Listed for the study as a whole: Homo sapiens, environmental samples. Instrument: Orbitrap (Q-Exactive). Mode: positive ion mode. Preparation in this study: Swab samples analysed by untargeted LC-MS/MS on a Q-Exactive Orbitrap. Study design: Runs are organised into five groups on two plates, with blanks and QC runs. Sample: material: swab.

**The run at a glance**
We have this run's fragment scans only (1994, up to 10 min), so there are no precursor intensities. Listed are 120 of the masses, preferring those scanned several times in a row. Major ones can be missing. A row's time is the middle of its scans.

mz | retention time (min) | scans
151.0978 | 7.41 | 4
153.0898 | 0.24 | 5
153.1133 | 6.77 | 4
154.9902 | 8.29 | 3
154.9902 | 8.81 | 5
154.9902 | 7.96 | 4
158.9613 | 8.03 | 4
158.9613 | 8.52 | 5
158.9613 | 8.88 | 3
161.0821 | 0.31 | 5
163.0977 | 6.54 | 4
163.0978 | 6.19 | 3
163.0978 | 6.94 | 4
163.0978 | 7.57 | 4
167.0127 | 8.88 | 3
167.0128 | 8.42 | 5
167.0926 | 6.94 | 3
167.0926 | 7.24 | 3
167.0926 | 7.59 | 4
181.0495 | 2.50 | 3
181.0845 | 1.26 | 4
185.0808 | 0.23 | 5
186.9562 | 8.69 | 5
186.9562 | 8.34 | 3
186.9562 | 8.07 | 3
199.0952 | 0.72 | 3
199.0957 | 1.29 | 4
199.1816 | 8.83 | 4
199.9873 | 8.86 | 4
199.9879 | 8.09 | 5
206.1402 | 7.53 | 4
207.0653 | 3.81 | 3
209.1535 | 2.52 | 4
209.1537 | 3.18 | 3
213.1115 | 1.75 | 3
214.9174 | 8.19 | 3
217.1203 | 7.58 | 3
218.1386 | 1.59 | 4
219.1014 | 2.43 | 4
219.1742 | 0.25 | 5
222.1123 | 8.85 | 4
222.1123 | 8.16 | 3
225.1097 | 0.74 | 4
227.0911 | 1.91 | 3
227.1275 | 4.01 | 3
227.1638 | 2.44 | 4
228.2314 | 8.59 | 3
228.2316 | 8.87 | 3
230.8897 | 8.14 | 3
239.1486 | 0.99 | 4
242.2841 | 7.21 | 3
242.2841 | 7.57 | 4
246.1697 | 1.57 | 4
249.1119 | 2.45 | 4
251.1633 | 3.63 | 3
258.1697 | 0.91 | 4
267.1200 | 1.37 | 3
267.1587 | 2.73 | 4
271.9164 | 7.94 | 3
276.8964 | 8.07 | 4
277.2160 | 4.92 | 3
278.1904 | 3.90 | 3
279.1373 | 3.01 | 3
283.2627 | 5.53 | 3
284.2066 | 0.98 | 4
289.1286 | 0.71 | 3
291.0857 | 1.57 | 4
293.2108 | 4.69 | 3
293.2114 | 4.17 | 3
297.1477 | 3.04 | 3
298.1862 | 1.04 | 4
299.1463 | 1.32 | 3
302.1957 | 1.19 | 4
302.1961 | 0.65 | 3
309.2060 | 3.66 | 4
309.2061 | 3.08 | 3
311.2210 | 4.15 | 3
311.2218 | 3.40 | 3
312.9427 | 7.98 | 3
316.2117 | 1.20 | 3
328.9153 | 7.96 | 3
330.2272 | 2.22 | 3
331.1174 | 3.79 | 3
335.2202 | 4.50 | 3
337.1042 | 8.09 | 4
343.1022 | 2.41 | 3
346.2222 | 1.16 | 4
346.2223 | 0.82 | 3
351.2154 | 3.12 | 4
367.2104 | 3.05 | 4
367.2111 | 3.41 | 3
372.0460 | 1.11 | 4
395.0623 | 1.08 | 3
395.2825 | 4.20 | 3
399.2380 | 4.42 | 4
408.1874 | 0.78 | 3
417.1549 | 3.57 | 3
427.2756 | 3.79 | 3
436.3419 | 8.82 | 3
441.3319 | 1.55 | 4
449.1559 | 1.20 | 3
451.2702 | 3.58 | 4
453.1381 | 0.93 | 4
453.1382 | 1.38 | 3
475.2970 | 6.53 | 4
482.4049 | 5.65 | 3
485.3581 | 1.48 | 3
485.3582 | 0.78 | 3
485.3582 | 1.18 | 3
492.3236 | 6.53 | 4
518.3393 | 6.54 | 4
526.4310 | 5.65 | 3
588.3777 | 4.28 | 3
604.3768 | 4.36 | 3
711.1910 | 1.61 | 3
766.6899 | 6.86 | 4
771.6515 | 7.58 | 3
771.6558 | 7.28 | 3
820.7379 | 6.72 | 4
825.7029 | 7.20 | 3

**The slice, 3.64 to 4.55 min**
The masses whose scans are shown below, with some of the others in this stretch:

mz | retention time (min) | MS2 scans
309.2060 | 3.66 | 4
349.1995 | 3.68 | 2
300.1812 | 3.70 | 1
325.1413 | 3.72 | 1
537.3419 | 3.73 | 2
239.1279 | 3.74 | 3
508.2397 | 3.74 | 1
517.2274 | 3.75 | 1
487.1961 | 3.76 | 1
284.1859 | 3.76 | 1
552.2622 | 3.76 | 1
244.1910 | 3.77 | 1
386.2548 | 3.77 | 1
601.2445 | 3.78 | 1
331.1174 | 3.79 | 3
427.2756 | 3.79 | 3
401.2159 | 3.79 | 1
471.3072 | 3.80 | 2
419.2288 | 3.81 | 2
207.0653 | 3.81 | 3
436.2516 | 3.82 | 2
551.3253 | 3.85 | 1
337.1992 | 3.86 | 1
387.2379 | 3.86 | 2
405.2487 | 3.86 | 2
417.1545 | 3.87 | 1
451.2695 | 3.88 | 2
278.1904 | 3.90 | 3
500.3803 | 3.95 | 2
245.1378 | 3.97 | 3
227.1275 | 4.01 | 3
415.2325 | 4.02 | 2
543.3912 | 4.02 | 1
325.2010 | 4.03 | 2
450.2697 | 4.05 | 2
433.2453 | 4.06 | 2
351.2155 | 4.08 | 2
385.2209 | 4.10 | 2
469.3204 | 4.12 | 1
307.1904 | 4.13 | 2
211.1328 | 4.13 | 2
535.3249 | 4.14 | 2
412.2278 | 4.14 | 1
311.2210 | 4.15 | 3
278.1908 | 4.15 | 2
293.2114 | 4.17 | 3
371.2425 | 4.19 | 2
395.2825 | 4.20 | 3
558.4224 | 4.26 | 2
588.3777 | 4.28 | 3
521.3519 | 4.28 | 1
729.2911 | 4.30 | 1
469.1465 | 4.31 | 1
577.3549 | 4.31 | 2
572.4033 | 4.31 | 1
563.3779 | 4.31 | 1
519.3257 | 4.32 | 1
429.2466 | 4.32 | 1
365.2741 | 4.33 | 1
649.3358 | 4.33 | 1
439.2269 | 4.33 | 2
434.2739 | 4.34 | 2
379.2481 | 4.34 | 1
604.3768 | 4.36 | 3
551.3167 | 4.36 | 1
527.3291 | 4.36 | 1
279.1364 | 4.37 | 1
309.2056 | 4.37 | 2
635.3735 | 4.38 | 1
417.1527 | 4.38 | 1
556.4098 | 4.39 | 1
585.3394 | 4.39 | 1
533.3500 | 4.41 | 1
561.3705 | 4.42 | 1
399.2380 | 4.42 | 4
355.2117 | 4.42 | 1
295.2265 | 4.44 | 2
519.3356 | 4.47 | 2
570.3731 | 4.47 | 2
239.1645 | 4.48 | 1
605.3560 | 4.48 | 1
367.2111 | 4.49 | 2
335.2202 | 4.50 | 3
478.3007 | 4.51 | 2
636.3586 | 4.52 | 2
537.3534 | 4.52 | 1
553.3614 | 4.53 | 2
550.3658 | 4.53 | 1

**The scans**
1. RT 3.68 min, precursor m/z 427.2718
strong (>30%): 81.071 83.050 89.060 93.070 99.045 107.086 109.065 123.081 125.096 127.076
Low-mass fragments fit 127.076 C7H11O2+, 109.065 C7H9O+, 107.086 C8H11+, 99.045 C5H7O2+, 93.070 C7H9+, 89.060 C4H9O2+, 83.050 C5H7O+, 81.071 C6H9+. Often a marker: 89.060 (polyethylene glycol unit); isomers are possible.

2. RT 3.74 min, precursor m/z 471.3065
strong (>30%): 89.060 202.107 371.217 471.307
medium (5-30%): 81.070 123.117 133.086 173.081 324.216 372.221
Best ion formula, uncertain: C24H43N2O7+. A better scan would help confirm this.
Peaks:
- 81.070 C6H9+
- 123.117 C9H15+
- 173.081 C8H13O4+
- 202.107 C9H16NO4+
- 324.216 C18H30NO4+
- 371.217 C18H31N2O6+
- 471.307 precursor

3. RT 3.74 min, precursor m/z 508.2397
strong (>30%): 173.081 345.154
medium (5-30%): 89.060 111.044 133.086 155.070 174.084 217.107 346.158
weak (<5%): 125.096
Likely formula C22H34O12 ([M+NH4]+, ion C22H38NO12+). Class: Carboxylic acids and derivatives.
Structure candidates for C22H34O12 [M+NH4]+, most likely first:
- O=C(O)CCCCC(=O)OCCOC(=O)CCCCC(=O)OCCOC(=O)CCCCC(=O)O (in silico) (19%)
- bis[2-[2-(4-oxobutanoyloxy)ethoxy]ethyl] hexanedioate, O=CCCC(=O)OCCOCCOC(=O)CCCCC(=O)OCCOCCOC(=O)CCC=O (3%)
- other (78%)
Peaks:
- 89.060 C4H9O2+
- 111.044 C6H7O2+
- 155.070 C8H11O3+
- 173.081 C8H13O4+
- 217.107 C10H17O5+
- 345.154 C16H25O8+

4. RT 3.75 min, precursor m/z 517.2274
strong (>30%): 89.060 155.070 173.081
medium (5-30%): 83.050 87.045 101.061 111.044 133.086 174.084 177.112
Likely formula C24H36O12 ([M+H]+, ion C24H37O12+).
Structure candidates for C24H36O12 [M+H]+, most likely first:
- O=C1CCCCC(=O)OCCOC(=O)CCCCC(=O)OCCOC(=O)CCCCC(=O)OCCO1 (in silico) (20%)
- other (80%)
Peaks:
- 83.050 C5H7O+
- 87.045 C4H7O2+
- 89.060 C4H9O2+
- 111.044 C6H7O2+
- 155.070 C8H11O3+
- 173.081 C8H13O4+
- 177.112 C8H17O4+

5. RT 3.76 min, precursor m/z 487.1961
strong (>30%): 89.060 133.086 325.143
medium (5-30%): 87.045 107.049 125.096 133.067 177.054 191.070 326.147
Best ion formula, uncertain: C26H31O9+. A better scan would help confirm this.
Peaks:
- 89.060 C4H9O2+
- 107.049 C7H7O+
- 177.054 C10H9O3+
- 191.070 C11H11O3+
- 325.143 C20H21O4+

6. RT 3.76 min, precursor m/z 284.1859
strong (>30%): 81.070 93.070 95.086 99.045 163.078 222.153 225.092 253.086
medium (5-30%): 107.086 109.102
Likely formula C15H22O4 ([M+NH4]+, ion C15H26NO4+). Much of the strong signal is not assigned to this ion.

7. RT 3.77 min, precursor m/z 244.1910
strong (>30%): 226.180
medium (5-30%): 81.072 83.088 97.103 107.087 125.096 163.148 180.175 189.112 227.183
Likely N-Undecanoylglycine, CCCCCCCCCCC(=O)NCC(=O)O or a close isomer (C13H25NO3, [M+H]+). A better scan would help confirm this.
Peaks:
- 163.148 C12H19+
- 180.175 C12H22N+
- 226.180 C13H24NO2+

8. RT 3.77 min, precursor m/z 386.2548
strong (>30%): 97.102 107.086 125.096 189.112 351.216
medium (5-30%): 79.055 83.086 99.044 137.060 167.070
Best ion formula, uncertain: C20H36NO6+.
Peaks:
- 79.055 C6H7+
- 83.086 C6H11+
- 97.102 C7H13+
- 99.044 C5H7O2+
- 107.086 C8H11+
- 137.060 C8H9O2+
- 167.070 C9H11O3+
- 189.112 C9H17O4+
- 351.216 C20H31O5+

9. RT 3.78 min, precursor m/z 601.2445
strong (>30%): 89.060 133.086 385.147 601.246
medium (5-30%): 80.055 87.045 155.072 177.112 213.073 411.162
Likely formula C26H42O14 ([M+Na]+, ion C26H42NaO14+).
Peaks:
- 87.045 C4H7O2+
- 89.060 C4H9O2+
- 177.112 C8H17O4+
- 213.073 C8H14NaO5+
- 385.147 C16H26NaO9+
- 411.162 C18H28NaO9+
- 601.246 precursor

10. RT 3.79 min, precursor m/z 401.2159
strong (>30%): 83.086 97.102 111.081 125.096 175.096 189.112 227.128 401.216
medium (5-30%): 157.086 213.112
Best ion formula, uncertain: C20H33O8+.
Peaks:
- 83.086 C6H11+
- 97.102 C7H13+
- 111.081 C7H11O+
- 157.086 C8H13O3+
- 175.096 C8H15O4+
- 189.112 C9H17O4+
- 213.112 C11H17O4+
- 227.128 C12H19O4+
- 401.216 precursor

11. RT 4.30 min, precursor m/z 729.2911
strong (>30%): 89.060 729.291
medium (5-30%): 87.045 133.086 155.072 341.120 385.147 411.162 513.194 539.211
Likely formula C32H50O17 ([M+Na]+, ion C32H50NaO17+).
Peaks:
- 89.060 C4H9O2+
- 341.120 C14H22NaO8+
- 385.147 C16H26NaO9+
- 411.162 C18H28NaO9+
- 513.194 C22H34NaO12+
- 729.291 precursor

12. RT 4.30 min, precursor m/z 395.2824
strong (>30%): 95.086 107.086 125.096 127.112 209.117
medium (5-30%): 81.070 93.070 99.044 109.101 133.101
Ranked ion formulas (unconfirmed): C20H43O5S+, score 0.56. If right, neutral C20H42O5S, [M+H]+. Assuming C20H43O5S+: peaks explained: 127.112 C8H15O+, 109.101 C8H13+, 107.086 C8H11+, 99.044 C5H7O2+, 95.086 C7H11+, 93.070 C7H9+, 81.070 C6H9+.

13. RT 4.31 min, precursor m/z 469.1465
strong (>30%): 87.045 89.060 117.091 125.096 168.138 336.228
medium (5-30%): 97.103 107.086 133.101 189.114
Low-mass fragments fit 117.091 C6H13O2+, 107.086 C8H11+, 89.060 C4H9O2+, 87.045 C4H7O2+. Often a marker: 89.060 (polyethylene glycol unit); isomers are possible.

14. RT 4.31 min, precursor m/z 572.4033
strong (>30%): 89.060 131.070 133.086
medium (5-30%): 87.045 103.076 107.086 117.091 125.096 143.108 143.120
Best ion formula, uncertain: C27H58NO11+. A better scan would help confirm this.
Structure candidates for C27H54O11 [M+NH4]+, most likely first:
- CC(O)COC(C)COC(C)COC(C)COC(C)COC(C)COC(C)COC(C)COC(C)C(=O)O (in silico) (13%)
- CC(O)COC(C)COC(C)COC(C)C(=O)OC(C)COC(C)COC(C)COC(C)COC(C)CO (4%)
- other (83%)
Peaks:
- 87.045 C4H7O2+
- 89.060 C4H9O2+
- 103.076 C5H11O2+
- 107.086 C8H11+
- 117.091 C6H13O2+
- 131.070 C6H11O3+

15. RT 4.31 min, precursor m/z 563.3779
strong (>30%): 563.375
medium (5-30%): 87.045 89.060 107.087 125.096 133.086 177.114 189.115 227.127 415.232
Best ion formula, uncertain: C27H56NaO10+. This ion alone may not settle the call.
Peaks:
- 87.045 C4H7O2+
- 89.060 C4H9O2+
- 227.127 C12H19O4+
- 563.375 precursor

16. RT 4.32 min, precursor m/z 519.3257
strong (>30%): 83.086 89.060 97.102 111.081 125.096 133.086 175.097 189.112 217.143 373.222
Ranked ion formulas (unconfirmed): C25H47N2O9+, score 0.13. Low-mass fragments fit 111.081 C7H11O+, 97.102 C7H13+, 89.060 C4H9O2+, 83.086 C6H11+. Often a marker: 89.060 (polyethylene glycol unit); isomers are possible.

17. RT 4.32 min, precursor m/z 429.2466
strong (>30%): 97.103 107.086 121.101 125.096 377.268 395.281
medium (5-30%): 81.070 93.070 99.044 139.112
The ion is C22H37O8+. A better scan would help confirm this.
Peaks:
- 81.070 C6H9+
- 93.070 C7H9+
- 99.044 C5H7O2+
- 107.086 C8H11+
- 121.101 C9H13+
- 139.112 C9H15O+

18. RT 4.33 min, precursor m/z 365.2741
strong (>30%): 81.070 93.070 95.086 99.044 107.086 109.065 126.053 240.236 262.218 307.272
Low-mass fragments fit 109.065 C7H9O+, 107.086 C8H11+, 99.044 C5H7O2+, 95.086 C7H11+, 93.070 C7H9+, 81.070 C6H9+.

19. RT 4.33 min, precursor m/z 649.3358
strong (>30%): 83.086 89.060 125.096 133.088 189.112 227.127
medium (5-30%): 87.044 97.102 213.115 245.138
Low-mass fragments fit 97.102 C7H13+, 89.060 C4H9O2+, 87.044 C4H7O2+, 83.086 C6H11+. Often a marker: 89.060 (polyethylene glycol unit); isomers are possible.

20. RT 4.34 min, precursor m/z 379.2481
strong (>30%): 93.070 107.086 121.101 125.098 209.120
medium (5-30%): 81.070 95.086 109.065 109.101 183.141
Likely formula C22H34O5 ([M+H]+, ion C22H35O5+).

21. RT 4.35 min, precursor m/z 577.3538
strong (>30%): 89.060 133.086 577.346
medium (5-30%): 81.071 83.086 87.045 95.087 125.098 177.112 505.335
Low-mass fragments fit 89.060 C4H9O2+, 87.045 C4H7O2+, 83.086 C6H11+, 81.071 C6H9+. Often a marker: 89.060 (polyethylene glycol unit); isomers are possible.

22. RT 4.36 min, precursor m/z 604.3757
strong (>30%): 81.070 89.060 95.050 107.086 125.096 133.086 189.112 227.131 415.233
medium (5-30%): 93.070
Low-mass fragments fit 107.086 C8H11+, 95.050 C6H7O+, 93.070 C7H9+, 89.060 C4H9O2+, 81.070 C6H9+. Often a marker: 89.060 (polyethylene glycol unit); isomers are possible.

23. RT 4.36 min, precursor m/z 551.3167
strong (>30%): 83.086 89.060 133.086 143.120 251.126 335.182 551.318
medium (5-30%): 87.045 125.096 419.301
Ranked ion formulas (unconfirmed): C25H47N2O11+, score 0.30. Low-mass fragments fit 89.060 C4H9O2+, 87.045 C4H7O2+, 83.086 C6H11+. Often a marker: 89.060 (polyethylene glycol unit); isomers are possible.

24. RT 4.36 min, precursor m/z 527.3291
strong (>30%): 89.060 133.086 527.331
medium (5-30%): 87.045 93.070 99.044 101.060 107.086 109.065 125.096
Low-mass fragments fit 109.065 C7H9O+, 107.086 C8H11+, 101.060 C5H9O2+, 99.044 C5H7O2+, 93.070 C7H9+, 89.060 C4H9O2+, 87.045 C4H7O2+. Often a marker: 89.060 (polyethylene glycol unit); isomers are possible.

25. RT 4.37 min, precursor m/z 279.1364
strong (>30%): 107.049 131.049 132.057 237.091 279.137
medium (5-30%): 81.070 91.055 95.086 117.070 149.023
Best ion formula, uncertain: C19H19O2+.
Peaks:
- 81.070 C6H9+
- 91.055 C7H7+
- 95.086 C7H11+
- 107.049 C7H7O+
- 117.070 C9H9+
- 131.049 C9H7O+
- 132.057 C9H8O+•
- 237.091 C16H13O2+
- 279.137 precursor

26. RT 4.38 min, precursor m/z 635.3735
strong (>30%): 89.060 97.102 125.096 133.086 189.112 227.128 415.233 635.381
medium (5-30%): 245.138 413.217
Low-mass fragments fit 97.102 C7H13+, 89.060 C4H9O2+. Often a marker: 89.060 (polyethylene glycol unit); isomers are possible.

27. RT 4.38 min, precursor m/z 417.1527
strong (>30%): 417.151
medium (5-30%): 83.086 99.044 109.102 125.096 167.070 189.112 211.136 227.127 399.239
Likely formula C20H26O8 ([M+Na]+, ion C20H26NaO8+). This ion alone may not settle the call.
Peaks:
- 83.086 C6H11+
- 99.044 C5H7O2+
- 109.102 C8H13+
- 167.070 C9H11O3+
- 189.112 C9H17O4+
- 227.127 C12H19O4+
- 417.151 precursor

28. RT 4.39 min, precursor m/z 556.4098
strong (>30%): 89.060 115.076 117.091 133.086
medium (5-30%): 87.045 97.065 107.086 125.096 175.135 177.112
Low-mass fragments fit 117.091 C6H13O2+, 115.076 C6H11O2+, 107.086 C8H11+, 97.065 C6H9O+, 89.060 C4H9O2+, 87.045 C4H7O2+. Often a marker: 89.060 (polyethylene glycol unit); isomers are possible.

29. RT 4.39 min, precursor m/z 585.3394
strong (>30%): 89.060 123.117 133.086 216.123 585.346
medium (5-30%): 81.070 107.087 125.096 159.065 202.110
Low-mass fragments fit 123.117 C9H15+, 89.060 C4H9O2+, 81.070 C6H9+. Often a marker: 89.060 (polyethylene glycol unit); isomers are possible.

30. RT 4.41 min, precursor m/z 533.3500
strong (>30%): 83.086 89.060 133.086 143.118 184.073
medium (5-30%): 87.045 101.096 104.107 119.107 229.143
Low-mass fragments fit 119.107 C6H15O2+, 104.107 C5H14NO+, 101.096 C6H13O+, 89.060 C4H9O2+, 87.045 C4H7O2+, 83.086 C6H11+. Often a marker: 104.107 (choline), 89.060 (polyethylene glycol unit); isomers are possible.

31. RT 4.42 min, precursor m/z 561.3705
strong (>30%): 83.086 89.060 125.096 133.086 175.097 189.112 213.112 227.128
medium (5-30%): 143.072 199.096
Low-mass fragments fit 89.060 C4H9O2+, 83.086 C6H11+. Often a marker: 89.060 (polyethylene glycol unit); isomers are possible.

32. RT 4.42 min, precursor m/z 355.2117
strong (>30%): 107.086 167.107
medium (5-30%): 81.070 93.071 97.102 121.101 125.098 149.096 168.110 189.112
Likely formula C19H30O6 ([M+H]+, ion C19H31O6+).
Peaks:
- 81.070 C6H9+
- 97.102 C7H13+
- 107.086 C8H11+
- 121.101 C9H13+
- 149.096 C10H13O+
- 167.107 C10H15O2+
- 189.112 C9H17O4+

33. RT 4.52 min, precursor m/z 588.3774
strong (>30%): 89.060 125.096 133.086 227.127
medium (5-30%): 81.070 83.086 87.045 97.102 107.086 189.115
Best ion formula, uncertain: C30H54NO10+. A better scan would help confirm this.
Peaks:
- 81.070 C6H9+
- 83.086 C6H11+
- 87.045 C4H7O2+
- 89.060 C4H9O2+
- 97.102 C7H13+
- 107.086 C8H11+
- 189.115 C12H15NO+•
- 227.127 C12H19O4+

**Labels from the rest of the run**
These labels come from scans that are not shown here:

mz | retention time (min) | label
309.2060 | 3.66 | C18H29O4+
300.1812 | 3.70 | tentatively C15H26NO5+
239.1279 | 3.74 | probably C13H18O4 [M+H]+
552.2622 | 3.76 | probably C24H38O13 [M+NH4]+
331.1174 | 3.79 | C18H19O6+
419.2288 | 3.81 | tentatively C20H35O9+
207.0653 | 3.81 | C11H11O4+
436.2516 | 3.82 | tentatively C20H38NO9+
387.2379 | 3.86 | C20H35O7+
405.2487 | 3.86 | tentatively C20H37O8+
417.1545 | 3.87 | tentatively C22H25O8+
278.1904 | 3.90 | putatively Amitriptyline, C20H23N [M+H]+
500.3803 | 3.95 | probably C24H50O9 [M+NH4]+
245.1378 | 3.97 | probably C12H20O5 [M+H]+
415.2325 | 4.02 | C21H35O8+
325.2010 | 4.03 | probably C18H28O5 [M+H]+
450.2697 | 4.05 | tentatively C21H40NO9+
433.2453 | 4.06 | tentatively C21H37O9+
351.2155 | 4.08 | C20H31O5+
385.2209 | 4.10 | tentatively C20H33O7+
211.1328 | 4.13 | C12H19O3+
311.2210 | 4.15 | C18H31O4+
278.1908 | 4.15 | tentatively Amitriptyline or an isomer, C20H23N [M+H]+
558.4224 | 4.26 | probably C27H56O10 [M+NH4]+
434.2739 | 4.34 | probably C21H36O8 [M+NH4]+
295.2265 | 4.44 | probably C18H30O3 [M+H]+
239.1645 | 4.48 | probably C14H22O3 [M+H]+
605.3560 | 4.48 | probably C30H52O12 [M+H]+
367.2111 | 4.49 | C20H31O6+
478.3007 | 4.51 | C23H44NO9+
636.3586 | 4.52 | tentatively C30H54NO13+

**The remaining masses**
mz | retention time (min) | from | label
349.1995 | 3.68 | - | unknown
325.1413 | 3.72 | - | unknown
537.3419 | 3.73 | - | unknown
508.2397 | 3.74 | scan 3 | probably C22H34O12 [M+NH4]+
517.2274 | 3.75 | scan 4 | probably C24H36O12 [M+H]+
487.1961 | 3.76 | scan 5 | tentatively C26H31O9+
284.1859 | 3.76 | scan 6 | probably C15H22O4 [M+NH4]+ (the spectrum may be mixed)
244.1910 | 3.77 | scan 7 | likely N-Undecanoylglycine or an isomer, C13H25NO3 [M+H]+
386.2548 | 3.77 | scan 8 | tentatively C20H36NO6+
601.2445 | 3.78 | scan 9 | probably C26H42O14 [M+Na]+
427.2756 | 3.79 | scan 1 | unknown
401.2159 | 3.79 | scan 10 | tentatively C20H33O8+
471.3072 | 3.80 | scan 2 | tentatively C24H43N2O7+
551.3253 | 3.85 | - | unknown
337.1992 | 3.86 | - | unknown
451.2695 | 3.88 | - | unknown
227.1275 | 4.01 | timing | probably [M+H-H2O]+ of the molecule that gives 245.1378 (C12H20O5)
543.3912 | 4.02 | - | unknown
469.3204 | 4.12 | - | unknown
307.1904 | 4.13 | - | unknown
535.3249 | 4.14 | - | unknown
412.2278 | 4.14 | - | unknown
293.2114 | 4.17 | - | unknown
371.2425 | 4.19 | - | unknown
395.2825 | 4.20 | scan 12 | unknown
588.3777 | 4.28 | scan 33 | tentatively C30H54NO10+
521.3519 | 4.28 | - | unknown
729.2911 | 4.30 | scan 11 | probably C32H50O17 [M+Na]+
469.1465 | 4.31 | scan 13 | unknown
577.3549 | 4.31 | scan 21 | unknown
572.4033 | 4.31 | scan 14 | tentatively C27H58NO11+
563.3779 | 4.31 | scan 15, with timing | probably [M+Na]+ of the molecule that gives 558.4224 (C27H56O10)
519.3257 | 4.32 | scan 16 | unknown
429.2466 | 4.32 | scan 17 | probably C22H37O8+
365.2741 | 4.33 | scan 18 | unknown
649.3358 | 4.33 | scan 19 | unknown
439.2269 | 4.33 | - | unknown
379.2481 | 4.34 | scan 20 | probably C22H34O5 [M+H]+
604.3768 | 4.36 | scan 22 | unknown
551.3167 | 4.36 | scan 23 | unknown
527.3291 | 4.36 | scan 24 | unknown
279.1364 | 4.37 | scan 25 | tentatively C19H19O2+
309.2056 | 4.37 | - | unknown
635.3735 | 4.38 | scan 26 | unknown
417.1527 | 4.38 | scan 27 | probably C20H26O8 [M+Na]+
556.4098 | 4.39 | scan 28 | unknown
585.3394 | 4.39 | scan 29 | unknown
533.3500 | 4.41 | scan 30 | unknown
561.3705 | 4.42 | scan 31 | unknown
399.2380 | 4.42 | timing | probably [M+H-H2O]+ of the molecule that gives 434.2739 (C21H36O8)
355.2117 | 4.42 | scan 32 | probably C19H30O6 [M+H]+
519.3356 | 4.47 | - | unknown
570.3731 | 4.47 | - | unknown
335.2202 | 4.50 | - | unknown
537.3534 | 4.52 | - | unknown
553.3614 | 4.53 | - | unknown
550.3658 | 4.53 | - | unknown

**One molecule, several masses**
- At 3.97 min, 2 masses probably come from one molecule, C12H20O5: 245.1378 [M+H]+ and 227.1275 [M+H-H2O]+.
- At 4.26 min, 2 masses probably come from one molecule, C27H56O10: 558.4224 [M+NH4]+ and 563.3779 [M+Na]+.
- At 4.34 min, 2 masses probably come from one molecule, C21H36O8: 434.2739 [M+NH4]+ and 399.2380 [M+H-H2O]+.